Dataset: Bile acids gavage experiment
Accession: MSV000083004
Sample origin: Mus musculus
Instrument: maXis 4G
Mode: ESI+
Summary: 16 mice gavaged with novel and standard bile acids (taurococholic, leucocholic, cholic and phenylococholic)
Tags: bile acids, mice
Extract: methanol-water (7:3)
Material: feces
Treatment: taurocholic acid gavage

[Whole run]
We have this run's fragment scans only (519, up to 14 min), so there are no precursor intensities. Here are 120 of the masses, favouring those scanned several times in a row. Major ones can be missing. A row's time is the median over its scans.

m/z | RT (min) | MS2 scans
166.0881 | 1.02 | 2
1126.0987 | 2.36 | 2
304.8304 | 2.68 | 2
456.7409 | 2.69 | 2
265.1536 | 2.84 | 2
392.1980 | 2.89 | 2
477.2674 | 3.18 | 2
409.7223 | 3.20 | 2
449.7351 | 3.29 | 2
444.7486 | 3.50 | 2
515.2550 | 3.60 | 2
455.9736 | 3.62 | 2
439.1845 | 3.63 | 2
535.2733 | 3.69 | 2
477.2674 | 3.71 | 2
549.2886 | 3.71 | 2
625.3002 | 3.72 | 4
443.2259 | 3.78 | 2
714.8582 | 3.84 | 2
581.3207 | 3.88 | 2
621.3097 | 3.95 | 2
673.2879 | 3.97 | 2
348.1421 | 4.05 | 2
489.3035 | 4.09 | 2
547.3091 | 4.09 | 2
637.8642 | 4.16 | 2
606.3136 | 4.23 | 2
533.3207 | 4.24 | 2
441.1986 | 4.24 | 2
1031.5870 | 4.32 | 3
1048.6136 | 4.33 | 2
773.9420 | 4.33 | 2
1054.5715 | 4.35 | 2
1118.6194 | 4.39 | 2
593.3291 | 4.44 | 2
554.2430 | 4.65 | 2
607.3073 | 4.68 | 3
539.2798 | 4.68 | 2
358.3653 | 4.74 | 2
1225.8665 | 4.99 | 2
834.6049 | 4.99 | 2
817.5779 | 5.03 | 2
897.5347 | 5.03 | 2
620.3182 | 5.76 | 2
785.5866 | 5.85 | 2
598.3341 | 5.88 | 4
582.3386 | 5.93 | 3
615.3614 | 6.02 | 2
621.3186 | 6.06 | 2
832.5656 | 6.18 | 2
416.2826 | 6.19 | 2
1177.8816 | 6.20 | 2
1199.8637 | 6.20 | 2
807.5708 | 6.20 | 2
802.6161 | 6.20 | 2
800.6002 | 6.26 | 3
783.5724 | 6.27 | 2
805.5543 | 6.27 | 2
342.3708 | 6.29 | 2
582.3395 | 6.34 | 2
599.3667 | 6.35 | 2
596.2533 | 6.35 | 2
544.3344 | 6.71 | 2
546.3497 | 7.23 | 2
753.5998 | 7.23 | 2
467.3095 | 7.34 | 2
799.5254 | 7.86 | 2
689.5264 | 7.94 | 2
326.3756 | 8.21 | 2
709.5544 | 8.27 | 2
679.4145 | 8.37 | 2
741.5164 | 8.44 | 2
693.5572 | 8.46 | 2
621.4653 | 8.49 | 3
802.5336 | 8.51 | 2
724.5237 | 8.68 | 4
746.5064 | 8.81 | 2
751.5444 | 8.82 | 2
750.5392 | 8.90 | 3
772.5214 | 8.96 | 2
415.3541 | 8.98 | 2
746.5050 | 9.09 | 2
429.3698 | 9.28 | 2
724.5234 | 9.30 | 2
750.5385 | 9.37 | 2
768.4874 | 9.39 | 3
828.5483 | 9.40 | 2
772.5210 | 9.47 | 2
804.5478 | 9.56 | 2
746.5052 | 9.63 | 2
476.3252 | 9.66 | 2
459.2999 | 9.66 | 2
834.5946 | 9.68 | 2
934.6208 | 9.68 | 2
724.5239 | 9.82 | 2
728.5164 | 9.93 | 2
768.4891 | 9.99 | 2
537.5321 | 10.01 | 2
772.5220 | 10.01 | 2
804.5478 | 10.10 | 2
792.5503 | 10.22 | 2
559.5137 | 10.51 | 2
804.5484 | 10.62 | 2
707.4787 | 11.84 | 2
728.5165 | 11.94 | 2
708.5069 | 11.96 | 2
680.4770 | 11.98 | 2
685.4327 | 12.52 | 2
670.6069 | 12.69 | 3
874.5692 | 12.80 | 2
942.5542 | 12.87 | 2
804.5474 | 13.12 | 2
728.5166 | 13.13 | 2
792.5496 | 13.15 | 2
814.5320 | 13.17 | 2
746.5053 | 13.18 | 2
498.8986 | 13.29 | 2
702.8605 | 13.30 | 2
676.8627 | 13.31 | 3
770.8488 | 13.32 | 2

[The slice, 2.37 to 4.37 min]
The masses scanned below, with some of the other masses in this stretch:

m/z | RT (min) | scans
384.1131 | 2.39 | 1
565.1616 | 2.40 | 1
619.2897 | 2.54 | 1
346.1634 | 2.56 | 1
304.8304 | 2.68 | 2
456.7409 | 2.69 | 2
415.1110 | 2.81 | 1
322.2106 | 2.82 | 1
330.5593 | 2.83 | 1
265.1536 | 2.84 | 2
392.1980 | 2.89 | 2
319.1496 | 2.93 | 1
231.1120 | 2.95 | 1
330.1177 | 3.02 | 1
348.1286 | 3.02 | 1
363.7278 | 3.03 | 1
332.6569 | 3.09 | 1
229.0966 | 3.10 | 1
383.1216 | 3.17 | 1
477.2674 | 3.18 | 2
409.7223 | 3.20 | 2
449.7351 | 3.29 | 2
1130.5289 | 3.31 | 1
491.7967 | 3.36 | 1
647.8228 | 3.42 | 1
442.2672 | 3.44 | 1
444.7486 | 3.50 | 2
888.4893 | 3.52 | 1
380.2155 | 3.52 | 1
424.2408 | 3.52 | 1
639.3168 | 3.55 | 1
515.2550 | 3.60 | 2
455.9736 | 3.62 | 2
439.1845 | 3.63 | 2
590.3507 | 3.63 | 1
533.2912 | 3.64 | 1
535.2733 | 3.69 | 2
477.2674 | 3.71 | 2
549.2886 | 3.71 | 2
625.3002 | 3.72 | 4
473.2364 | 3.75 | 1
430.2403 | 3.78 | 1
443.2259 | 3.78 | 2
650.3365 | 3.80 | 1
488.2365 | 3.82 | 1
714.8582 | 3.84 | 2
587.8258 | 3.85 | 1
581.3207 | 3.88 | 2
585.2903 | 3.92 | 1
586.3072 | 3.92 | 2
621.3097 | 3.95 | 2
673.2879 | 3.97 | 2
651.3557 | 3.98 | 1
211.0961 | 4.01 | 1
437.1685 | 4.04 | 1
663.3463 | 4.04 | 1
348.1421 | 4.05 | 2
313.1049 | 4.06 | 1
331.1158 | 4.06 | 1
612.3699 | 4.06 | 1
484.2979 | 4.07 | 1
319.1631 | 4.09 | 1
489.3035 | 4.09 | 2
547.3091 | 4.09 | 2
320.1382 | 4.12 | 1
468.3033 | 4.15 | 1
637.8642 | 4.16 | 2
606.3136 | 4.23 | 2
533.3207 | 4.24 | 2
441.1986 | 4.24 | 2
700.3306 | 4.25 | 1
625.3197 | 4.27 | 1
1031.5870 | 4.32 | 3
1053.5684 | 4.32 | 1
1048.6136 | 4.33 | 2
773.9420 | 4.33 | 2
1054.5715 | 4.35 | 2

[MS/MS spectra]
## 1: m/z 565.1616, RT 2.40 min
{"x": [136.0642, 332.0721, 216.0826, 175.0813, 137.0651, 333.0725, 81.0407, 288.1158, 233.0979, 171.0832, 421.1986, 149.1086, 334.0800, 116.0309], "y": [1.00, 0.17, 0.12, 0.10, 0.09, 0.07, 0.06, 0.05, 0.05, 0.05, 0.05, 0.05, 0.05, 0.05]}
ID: Likely formula C20H25N10O8P ([M+H]+, ion C20H26N10O8P+). Estimated probability 0.93. Class: Purine nucleotides.
Possible structures for C20H25N10O8P [M+H]+ (probability): dApdA, Nc1ncnc2c1ncn2C1CC(O)C(COP(=O)(O)OC2CC(n3cnc4c(N)ncnc43)OC2CO)O1 26% | Nc1ncnc2c1ncn2C1CC(O)C(COP(=O)(O)OCC2OC(n3cnc4c(N)ncnc43)CC2O)O1 19% | something else 55%

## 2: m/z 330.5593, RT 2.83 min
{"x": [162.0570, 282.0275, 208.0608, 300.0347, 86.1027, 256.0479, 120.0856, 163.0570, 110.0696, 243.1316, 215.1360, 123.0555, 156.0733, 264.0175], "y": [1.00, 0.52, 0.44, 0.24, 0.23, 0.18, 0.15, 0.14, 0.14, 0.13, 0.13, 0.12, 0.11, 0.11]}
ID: Not annotated.

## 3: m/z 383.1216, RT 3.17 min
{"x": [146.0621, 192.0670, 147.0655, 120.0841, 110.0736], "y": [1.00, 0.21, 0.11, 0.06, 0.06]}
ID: Composition C20H19N2O6+; not identified further. Another ion of the same compound would help confirm this. Much of the strong signal is not assigned to this ion.

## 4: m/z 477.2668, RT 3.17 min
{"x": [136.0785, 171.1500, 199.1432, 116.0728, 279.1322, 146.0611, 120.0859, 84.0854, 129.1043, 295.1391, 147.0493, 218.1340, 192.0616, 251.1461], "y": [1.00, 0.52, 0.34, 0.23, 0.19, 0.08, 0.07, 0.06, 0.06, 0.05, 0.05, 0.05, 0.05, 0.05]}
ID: Tentative composition C24H37N4O6+. This scan alone may not settle the call. Much of the strong signal is not assigned to this ion.

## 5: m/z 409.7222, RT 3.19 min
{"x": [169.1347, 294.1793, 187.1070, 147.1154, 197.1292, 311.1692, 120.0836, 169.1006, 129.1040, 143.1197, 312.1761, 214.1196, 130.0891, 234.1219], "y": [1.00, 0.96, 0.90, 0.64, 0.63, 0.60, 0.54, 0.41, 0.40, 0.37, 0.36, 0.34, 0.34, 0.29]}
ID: Small ions: 169.1347 C9H17N2O+, 169.1006 C13H13+.

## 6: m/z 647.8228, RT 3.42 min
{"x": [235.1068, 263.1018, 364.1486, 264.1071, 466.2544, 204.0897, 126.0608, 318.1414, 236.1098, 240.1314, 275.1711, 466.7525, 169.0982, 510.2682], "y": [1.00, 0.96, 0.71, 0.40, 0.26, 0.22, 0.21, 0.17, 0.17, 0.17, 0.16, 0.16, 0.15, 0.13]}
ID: Unassigned.

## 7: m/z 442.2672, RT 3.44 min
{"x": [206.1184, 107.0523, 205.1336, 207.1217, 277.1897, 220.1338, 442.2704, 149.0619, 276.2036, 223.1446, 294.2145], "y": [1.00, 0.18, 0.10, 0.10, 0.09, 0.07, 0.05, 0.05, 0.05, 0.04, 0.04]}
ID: Likely formula C25H35N3O4 ([M+H]+, ion C25H36N3O4+). Estimated probability 0.83. Class: Phenols.
Possible structures for C25H35N3O4 [M+H]+ (probability): O=C(CCc1ccc(O)cc1)NCCCCNCCCNC(=O)CCc1ccc(O)cc1 (in silico) 9% | NCCCCN(CCCNC(=O)CCc1ccc(O)cc1)C(=O)CCc1ccc(O)cc1 (in silico) 8% | something else 83%
Assigned peaks: 205.1336 C12H17N2O+ | 206.1184 C12H16NO2+ | 220.1338 C13H18NO2+ | 223.1446 C12H19N2O2+ | 442.2704 C25H36N3O4+ precursor

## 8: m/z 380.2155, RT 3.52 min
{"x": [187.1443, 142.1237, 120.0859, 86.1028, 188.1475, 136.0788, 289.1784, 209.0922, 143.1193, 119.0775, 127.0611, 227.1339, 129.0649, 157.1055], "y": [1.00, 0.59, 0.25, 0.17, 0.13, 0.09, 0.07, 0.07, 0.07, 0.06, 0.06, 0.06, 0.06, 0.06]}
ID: Likely formula C19H29N3O5 ([M+H]+, ion C19H30N3O5+). Estimated probability 0.73.
Possible structures for C19H29N3O5 [M+H]+ (probability): Thr-Leu-Phe, CC(C)CC(NC(=O)C(N)C(C)O)C(=O)NC(Cc1ccccc1)C(=O)O 15% | Phe-Thr-Leu, CC(C)CC(NC(=O)C(NC(=O)C(N)Cc1ccccc1)C(C)O)C(=O)O 7% | Phe-Ile-Thr, CCC(C)C(NC(=O)C(N)Cc1ccccc1)C(=O)NC(C(=O)O)C(C)O 6% | something else 72%
Assigned peaks: 142.1237 C8H16NO+ | 187.1443 C9H19N2O2+ | 209.0922 C10H13N2O3+

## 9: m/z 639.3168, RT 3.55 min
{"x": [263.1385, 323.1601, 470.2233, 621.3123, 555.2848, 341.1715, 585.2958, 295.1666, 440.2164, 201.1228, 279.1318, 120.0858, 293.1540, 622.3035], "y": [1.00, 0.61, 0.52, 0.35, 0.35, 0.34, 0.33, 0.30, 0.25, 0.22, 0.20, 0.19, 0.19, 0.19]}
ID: Likely formula C30H46N4O11 ([M+H]+, ion C30H47N4O11+). Estimated probability 0.87. Class: Carboxylic acids and derivatives. This scan alone may not settle the call.
Possible structures for C30H46N4O11 [M+H]+ (probability): CC(C)CC(NC(=O)C(NCC(=O)C(O)C(O)C(O)CO)C(C)O)C(=O)NC(Cc1ccccc1)C(=O)N1CCCC1C(=O)O (in silico) 15% | something else 85%
Assigned peaks: 201.1228 C9H17N2O3+ | 263.1385 C14H19N2O3+ | 293.1540 C20H21O2+ | 295.1666 C15H23N2O4+ | 323.1601 C16H23N2O5+ | 341.1715 C16H25N2O6+ | 440.2164 C21H32N2O8+• | 555.2848 C29H39N4O7+ | 585.2958 C30H41N4O8+ (3 H2O lost) | 621.3123 C30H45N4O10+ (H2O lost)

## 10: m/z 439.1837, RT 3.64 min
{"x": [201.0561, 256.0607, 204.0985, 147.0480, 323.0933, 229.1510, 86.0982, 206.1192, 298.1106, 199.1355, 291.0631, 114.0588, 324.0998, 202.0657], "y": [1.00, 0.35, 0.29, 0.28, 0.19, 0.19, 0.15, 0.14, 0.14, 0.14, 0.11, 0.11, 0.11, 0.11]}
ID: Tentative composition C24H27N2O6+. This scan alone may not settle the call.

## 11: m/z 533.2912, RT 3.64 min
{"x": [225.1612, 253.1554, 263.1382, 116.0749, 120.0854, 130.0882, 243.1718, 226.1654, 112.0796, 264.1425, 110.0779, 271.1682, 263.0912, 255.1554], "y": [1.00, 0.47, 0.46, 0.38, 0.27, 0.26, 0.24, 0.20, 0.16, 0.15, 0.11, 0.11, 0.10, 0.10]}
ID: Likely formula C27H40N4O7 ([M+H]+, ion C27H41N4O7+). Estimated probability 0.88.
Assigned peaks: 225.1612 C12H21N2O2+ | 243.1718 C12H23N2O3+ | 253.1554 C13H21N2O3+ | 255.1554 C9H23N2O6+ | 263.0912 C14H15O5+ | 263.1382 C14H19N2O3+

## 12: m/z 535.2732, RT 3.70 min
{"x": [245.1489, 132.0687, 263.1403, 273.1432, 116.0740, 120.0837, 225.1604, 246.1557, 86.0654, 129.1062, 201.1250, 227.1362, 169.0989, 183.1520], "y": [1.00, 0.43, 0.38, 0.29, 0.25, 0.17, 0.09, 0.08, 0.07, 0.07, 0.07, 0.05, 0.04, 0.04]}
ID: Tentative composition C26H39N4O8+. Estimated probability 0.69.
Assigned peaks: 132.0687 C8H8N2+• | 225.1604 C12H21N2O2+ | 227.1362 C6H19N4O5+ | 245.1489 C11H21N2O4+ | 263.1403 C14H19N2O3+

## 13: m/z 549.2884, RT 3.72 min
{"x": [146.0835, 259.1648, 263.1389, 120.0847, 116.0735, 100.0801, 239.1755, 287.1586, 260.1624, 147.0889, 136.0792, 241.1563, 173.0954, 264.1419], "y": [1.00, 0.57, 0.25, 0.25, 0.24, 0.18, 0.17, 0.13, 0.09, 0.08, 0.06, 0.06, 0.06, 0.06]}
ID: Tentative composition C27H41N4O8+. Estimated probability 0.63.
Assigned peaks: 146.0835 C9H10N2+• | 239.1755 C13H23N2O2+ | 241.1563 C12H21N2O3+ | 259.1648 C12H23N2O4+ | 263.1389 C14H19N2O3+

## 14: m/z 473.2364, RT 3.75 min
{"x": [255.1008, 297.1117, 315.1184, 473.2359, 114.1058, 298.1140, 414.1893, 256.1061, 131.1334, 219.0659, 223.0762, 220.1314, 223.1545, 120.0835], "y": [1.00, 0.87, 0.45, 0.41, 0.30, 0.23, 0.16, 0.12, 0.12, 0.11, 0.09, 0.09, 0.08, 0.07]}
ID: Tentative composition C24H33N4O6+. This spectrum alone may not be enough to confirm it. Estimated probability 0.59.
Possible structures for C24H32N4O6 [M+H]+ (probability): CC(C)C(NC(=O)C1CCCN1C(=O)C(Cc1ccccc1)NC(=O)C1CCC(=O)N1)C(=O)O (in silico) 11% | something else 89%
Assigned peaks: 223.0762 C15H11O2+ | 297.1117 C18H17O4+ | 414.1893 C21H26N4O5+• | 473.2359 C24H33N4O6+ precursor

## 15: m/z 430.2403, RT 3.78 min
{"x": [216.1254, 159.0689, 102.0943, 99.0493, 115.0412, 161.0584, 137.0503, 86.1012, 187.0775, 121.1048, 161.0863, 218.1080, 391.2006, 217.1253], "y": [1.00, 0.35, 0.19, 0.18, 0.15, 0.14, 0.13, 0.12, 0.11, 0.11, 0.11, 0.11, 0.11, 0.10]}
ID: Composition C21H36NO8+; not identified further. This scan alone may not settle the call. Much of the strong signal is not assigned to this ion.

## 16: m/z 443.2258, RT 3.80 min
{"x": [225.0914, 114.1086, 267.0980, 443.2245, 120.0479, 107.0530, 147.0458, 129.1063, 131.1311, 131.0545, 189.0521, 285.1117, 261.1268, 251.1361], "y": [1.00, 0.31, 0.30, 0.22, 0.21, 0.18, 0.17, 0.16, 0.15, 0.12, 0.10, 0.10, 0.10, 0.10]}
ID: Likely formula C23H30N4O5 ([M+H]+, ion C23H31N4O5+). This scan alone may not settle the call. Estimated probability 0.85.
Assigned peaks: 225.0914 C15H13O2+ | 251.1361 C8H19N4O5+ | 267.0980 C12H15N2O5+ | 285.1117 C17H17O4+ | 443.2245 C23H31N4O5+ precursor

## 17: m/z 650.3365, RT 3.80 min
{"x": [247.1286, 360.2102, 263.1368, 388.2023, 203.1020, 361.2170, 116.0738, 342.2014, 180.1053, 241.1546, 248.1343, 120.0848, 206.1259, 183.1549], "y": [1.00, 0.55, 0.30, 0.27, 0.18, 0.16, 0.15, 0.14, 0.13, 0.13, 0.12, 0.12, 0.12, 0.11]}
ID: Likely formula C31H47N5O10 ([M+H]+, ion C31H48N5O10+). This scan alone may not settle the call. Estimated probability 0.72.
Assigned peaks: 206.1259 C6H16N5O3+ | 241.1546 C12H21N2O3+ | 247.1286 C10H19N2O5+ | 342.2014 C16H28N3O5+ | 360.2102 C11H30N5O8+ | 361.2170 C25H29O2+ | 388.2023 C12H30N5O9+

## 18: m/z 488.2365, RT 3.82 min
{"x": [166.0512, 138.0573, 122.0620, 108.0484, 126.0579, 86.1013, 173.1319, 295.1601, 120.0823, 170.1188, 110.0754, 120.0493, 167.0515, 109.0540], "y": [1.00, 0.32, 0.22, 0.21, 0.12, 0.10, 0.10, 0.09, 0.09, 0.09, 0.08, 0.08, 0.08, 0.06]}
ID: Small ions: 173.1319 C13H17+.

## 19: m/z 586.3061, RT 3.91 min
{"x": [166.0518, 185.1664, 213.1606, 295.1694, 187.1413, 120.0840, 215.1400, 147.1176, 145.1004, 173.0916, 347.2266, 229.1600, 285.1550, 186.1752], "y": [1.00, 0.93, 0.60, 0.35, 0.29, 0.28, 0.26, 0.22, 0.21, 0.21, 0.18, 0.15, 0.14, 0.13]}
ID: Small ions: 173.0916 C7H13N2O3+, 147.1176 C11H15+.

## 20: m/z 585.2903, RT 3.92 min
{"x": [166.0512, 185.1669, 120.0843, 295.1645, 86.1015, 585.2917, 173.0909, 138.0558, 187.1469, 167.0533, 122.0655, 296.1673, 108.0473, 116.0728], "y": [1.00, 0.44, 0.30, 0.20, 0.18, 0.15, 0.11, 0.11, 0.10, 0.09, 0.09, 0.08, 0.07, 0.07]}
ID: Small ions: 138.0558 C7H8NO2+.

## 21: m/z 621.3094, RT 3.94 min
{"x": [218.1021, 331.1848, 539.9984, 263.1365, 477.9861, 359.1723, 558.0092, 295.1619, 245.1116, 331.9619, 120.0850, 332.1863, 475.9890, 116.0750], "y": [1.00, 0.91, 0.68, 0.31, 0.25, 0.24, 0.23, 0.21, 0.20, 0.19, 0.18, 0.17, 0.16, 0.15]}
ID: Tentative composition C30H45N4O10+. This scan alone may not settle the call.

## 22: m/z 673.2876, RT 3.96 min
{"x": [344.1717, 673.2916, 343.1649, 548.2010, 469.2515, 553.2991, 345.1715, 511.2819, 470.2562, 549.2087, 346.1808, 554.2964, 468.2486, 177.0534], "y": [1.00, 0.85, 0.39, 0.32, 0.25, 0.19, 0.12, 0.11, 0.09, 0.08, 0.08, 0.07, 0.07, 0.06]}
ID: Ranked ion formulas (unconfirmed): C29H45N4O14+ 0.09.

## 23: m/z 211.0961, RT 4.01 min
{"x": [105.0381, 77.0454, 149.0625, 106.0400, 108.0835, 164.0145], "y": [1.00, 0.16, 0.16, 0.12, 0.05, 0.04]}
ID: Composition C11H15O4+; not identified further. This scan alone may not settle the call. Much of the strong signal is not assigned to this ion.

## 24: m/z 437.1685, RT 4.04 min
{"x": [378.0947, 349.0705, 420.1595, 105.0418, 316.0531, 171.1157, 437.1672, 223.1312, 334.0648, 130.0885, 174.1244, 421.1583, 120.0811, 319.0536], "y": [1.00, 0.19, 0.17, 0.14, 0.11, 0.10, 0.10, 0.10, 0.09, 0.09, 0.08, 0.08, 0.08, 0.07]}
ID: Small ions: 120.0811 C8H10N+.

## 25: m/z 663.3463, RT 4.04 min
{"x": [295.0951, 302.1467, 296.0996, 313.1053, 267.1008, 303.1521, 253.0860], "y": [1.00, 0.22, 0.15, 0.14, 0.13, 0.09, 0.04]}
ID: [M+H]+ of C35H46N6O7; a weak lead is Tynorphin, CC(C)C(N)C(=O)NC(C(=O)NC(Cc1ccc(O)cc1)C(=O)N1CCCC1C(=O)NC(Cc1c[nH]c2ccccc12)C(=O)O)C(C)C or something close to it. This scan alone may not settle the call. Estimated probability 0.59.
Assigned peaks: 253.0860 C16H13O3+ | 295.0951 C14H11N6O2+ | 302.1467 C11H20N5O5+ | 313.1053 C14H13N6O3+

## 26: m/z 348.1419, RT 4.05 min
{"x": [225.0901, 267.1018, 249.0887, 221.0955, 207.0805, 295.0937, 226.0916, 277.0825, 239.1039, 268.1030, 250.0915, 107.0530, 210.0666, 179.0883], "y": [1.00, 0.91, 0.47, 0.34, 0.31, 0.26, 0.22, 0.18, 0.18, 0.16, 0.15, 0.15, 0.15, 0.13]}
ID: Composition C18H22NO6+; not identified further. This scan alone may not settle the call.

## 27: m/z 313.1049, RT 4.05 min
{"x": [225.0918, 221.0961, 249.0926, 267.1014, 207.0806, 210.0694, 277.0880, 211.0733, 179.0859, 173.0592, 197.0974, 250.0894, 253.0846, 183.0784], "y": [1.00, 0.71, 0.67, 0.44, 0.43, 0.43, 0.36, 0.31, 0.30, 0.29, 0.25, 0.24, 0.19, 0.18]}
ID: Likely formula C18H16O5 ([M+H]+, ion C18H17O5+). Estimated probability 0.87.
Assigned peaks: 173.0592 C11H9O2+ | 179.0859 C14H11+ | 197.0974 C14H13O+ | 207.0806 C15H11O+ | 221.0961 C16H13O+ (C2H4O4 lost) | 225.0918 C15H13O2+ (C3H4O3 lost) | 249.0926 C17H13O2+ (CH2O2 + H2O lost) | 267.1014 C17H15O3+ (CH2O2 lost)

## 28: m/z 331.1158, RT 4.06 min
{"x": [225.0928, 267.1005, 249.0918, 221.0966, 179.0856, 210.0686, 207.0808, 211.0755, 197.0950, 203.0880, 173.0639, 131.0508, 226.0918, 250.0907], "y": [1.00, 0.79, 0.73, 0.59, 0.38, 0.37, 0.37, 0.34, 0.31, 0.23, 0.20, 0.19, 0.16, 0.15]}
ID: Likely formula C18H18O6 ([M+H]+, ion C18H19O6+). Estimated probability 0.96.
Assigned peaks: 179.0856 C14H11+ | 207.0808 C15H11O+ | 210.0686 C14H10O2+• | 211.0755 C14H11O2+ | 221.0966 C16H13O+ | 249.0918 C17H13O2+ | 267.1005 C17H15O3+ (CH2O2 + H2O lost)

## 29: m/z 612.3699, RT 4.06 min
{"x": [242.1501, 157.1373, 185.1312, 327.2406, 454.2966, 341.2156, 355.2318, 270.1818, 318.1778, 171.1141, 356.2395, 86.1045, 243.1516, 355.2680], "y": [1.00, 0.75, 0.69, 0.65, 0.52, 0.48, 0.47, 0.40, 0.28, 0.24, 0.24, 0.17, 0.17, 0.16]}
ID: Tentative composition C28H50N7O8+. This scan alone may not settle the call. Estimated probability 0.66.
Assigned peaks: 171.1141 C8H15N2O2+ | 242.1501 C11H20N3O3+ | 270.1818 C13H24N3O3+ | 318.1778 C12H24N5O5+ | 327.2406 C16H31N4O3+ | 341.2156 C11H29N6O6+ | 355.2680 C13H35N6O5+ | 454.2966 C17H40N7O7+

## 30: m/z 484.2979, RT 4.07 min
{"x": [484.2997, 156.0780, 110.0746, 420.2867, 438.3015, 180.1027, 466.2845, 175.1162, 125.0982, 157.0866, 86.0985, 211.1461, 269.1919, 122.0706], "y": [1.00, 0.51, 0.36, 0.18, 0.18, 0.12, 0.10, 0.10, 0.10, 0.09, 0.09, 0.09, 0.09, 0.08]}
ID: Precursor loses CH2O2 + H2O to 420.2867. Small ions: 157.0866 C8H13O3+, 122.0706 C6H8N3+.

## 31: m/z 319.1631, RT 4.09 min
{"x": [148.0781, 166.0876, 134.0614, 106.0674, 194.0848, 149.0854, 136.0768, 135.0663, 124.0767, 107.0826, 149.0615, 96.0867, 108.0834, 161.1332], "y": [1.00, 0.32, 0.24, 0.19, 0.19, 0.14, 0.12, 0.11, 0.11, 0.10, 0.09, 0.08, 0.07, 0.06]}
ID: Tentative composition C17H23N2O4+. This scan alone may not settle the call. Much of the strong signal is not assigned to this ion.

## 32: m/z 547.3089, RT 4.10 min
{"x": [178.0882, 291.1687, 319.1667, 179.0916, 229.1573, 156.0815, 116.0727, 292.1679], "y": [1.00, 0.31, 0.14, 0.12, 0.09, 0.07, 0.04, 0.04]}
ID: Likely formula C28H42N4O7 ([M+H]+, ion C28H43N4O7+). Much of the strong signal is not assigned to this ion.

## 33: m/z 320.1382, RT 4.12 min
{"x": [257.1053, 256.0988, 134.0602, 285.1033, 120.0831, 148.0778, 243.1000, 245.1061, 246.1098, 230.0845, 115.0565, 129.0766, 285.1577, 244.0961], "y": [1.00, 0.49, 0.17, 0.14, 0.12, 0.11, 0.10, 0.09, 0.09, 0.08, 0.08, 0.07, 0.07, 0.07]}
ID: Tentative composition C16H19FN3O3+. Estimated probability 0.79.
Assigned peaks: 115.0565 C6H8FO+ | 134.0602 C8H8NO+ | 148.0778 C6H11FNO2+ | 243.1000 C13H13N3O2+• | 244.0961 C14H14NO3+ (C2H5FN2 lost) | 257.1053 C15H15NO3+• | 285.1033 C16H14FN2O2+ (H2O + NH3 lost)

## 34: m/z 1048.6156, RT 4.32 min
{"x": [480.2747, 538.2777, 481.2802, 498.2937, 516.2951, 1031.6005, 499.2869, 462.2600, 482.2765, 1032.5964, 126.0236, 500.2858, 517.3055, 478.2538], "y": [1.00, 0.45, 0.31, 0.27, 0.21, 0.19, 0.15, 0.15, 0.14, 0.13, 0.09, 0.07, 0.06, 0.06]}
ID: Composition C52H94N3O14S2+; not identified further. Another ion of the same compound would help confirm this. Estimated probability 0.98.
Assigned peaks: 1032.5964 C52H92N2O14S2+•

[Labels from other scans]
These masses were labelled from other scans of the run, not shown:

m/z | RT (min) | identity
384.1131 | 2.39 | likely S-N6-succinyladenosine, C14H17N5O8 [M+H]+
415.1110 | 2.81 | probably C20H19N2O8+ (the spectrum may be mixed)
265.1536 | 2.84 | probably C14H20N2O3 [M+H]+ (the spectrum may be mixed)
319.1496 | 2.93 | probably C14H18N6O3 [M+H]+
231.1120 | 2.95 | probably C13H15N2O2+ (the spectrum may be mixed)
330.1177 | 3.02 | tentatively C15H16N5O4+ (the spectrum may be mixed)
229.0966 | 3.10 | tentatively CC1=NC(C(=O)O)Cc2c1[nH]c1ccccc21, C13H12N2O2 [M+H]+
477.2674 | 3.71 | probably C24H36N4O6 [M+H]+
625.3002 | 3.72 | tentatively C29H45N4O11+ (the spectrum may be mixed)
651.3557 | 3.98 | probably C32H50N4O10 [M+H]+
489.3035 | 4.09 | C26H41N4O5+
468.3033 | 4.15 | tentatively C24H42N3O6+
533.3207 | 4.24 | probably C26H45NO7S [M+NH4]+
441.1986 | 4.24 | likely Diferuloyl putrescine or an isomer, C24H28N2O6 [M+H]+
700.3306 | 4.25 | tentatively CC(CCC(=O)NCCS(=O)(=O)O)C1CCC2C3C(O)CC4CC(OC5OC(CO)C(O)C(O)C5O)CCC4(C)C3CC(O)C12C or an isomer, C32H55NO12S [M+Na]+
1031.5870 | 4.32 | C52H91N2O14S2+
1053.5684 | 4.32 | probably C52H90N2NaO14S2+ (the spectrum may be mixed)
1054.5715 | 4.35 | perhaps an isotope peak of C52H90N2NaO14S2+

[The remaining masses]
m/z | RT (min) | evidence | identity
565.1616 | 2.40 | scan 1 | probably C20H25N10O8P [M+H]+
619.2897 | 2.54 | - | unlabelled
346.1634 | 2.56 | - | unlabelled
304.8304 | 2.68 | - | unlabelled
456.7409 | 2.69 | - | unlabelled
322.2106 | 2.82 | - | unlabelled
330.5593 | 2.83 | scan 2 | unlabelled
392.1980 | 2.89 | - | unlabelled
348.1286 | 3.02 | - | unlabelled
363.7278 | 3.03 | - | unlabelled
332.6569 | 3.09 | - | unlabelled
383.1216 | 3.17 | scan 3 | probably C20H19N2O6+ (the spectrum may be mixed)
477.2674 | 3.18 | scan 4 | tentatively C24H37N4O6+ (the spectrum may be mixed)
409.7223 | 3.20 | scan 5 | unlabelled
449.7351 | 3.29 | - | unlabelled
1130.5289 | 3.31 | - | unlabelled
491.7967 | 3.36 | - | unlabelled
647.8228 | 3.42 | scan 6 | unlabelled
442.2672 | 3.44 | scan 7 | probably C25H35N3O4 [M+H]+
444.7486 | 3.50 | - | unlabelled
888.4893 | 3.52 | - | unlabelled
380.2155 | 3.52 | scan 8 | probably C19H29N3O5 [M+H]+
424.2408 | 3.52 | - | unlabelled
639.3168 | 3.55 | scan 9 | probably C30H46N4O11 [M+H]+
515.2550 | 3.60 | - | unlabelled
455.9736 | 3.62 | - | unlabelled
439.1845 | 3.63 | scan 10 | tentatively C24H27N2O6+
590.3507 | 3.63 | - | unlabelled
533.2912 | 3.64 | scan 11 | probably C27H40N4O7 [M+H]+
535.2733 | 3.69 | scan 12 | tentatively C26H39N4O8+
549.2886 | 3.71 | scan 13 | tentatively C27H41N4O8+
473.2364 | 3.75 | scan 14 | tentatively C24H33N4O6+
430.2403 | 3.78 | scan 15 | probably C21H36NO8+ (the spectrum may be mixed)
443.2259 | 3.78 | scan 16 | probably C23H30N4O5 [M+H]+
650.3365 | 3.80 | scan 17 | probably C31H47N5O10 [M+H]+
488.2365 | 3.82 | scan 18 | unlabelled
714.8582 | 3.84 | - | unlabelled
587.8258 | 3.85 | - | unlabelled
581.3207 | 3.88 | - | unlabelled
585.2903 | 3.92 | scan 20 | unlabelled
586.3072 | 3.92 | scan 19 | unlabelled
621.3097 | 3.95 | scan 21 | tentatively C30H45N4O10+
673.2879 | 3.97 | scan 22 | unlabelled
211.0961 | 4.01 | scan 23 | probably C11H15O4+ (the spectrum may be mixed)
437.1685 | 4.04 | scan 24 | unlabelled
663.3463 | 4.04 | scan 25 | tentatively Tynorphin or an isomer, C35H46N6O7 [M+H]+
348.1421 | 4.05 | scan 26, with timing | probably [M+NH4]+ of the molecule that gives 331.1158 (C18H18O6)
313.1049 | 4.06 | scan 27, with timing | probably [M+H-H2O]+ of the molecule that gives 331.1158 (C18H18O6)
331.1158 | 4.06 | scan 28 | probably C18H18O6 [M+H]+
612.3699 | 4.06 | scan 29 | tentatively C28H50N7O8+
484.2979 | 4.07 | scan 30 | unlabelled
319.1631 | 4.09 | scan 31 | tentatively C17H23N2O4+ (the spectrum may be mixed)
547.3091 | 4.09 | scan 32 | probably C28H42N4O7 [M+H]+ (the spectrum may be mixed)
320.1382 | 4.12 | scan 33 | tentatively C16H19FN3O3+
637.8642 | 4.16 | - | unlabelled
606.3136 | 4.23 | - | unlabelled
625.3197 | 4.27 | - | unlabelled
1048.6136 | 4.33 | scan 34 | probably C52H94N3O14S2+
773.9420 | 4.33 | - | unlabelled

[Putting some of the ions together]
- At 4.06 min, 3 masses probably come from one molecule, C18H18O6: 331.1158 [M+H]+, 348.1421 [M+NH4]+ and 313.1049 [M+H-H2O]+.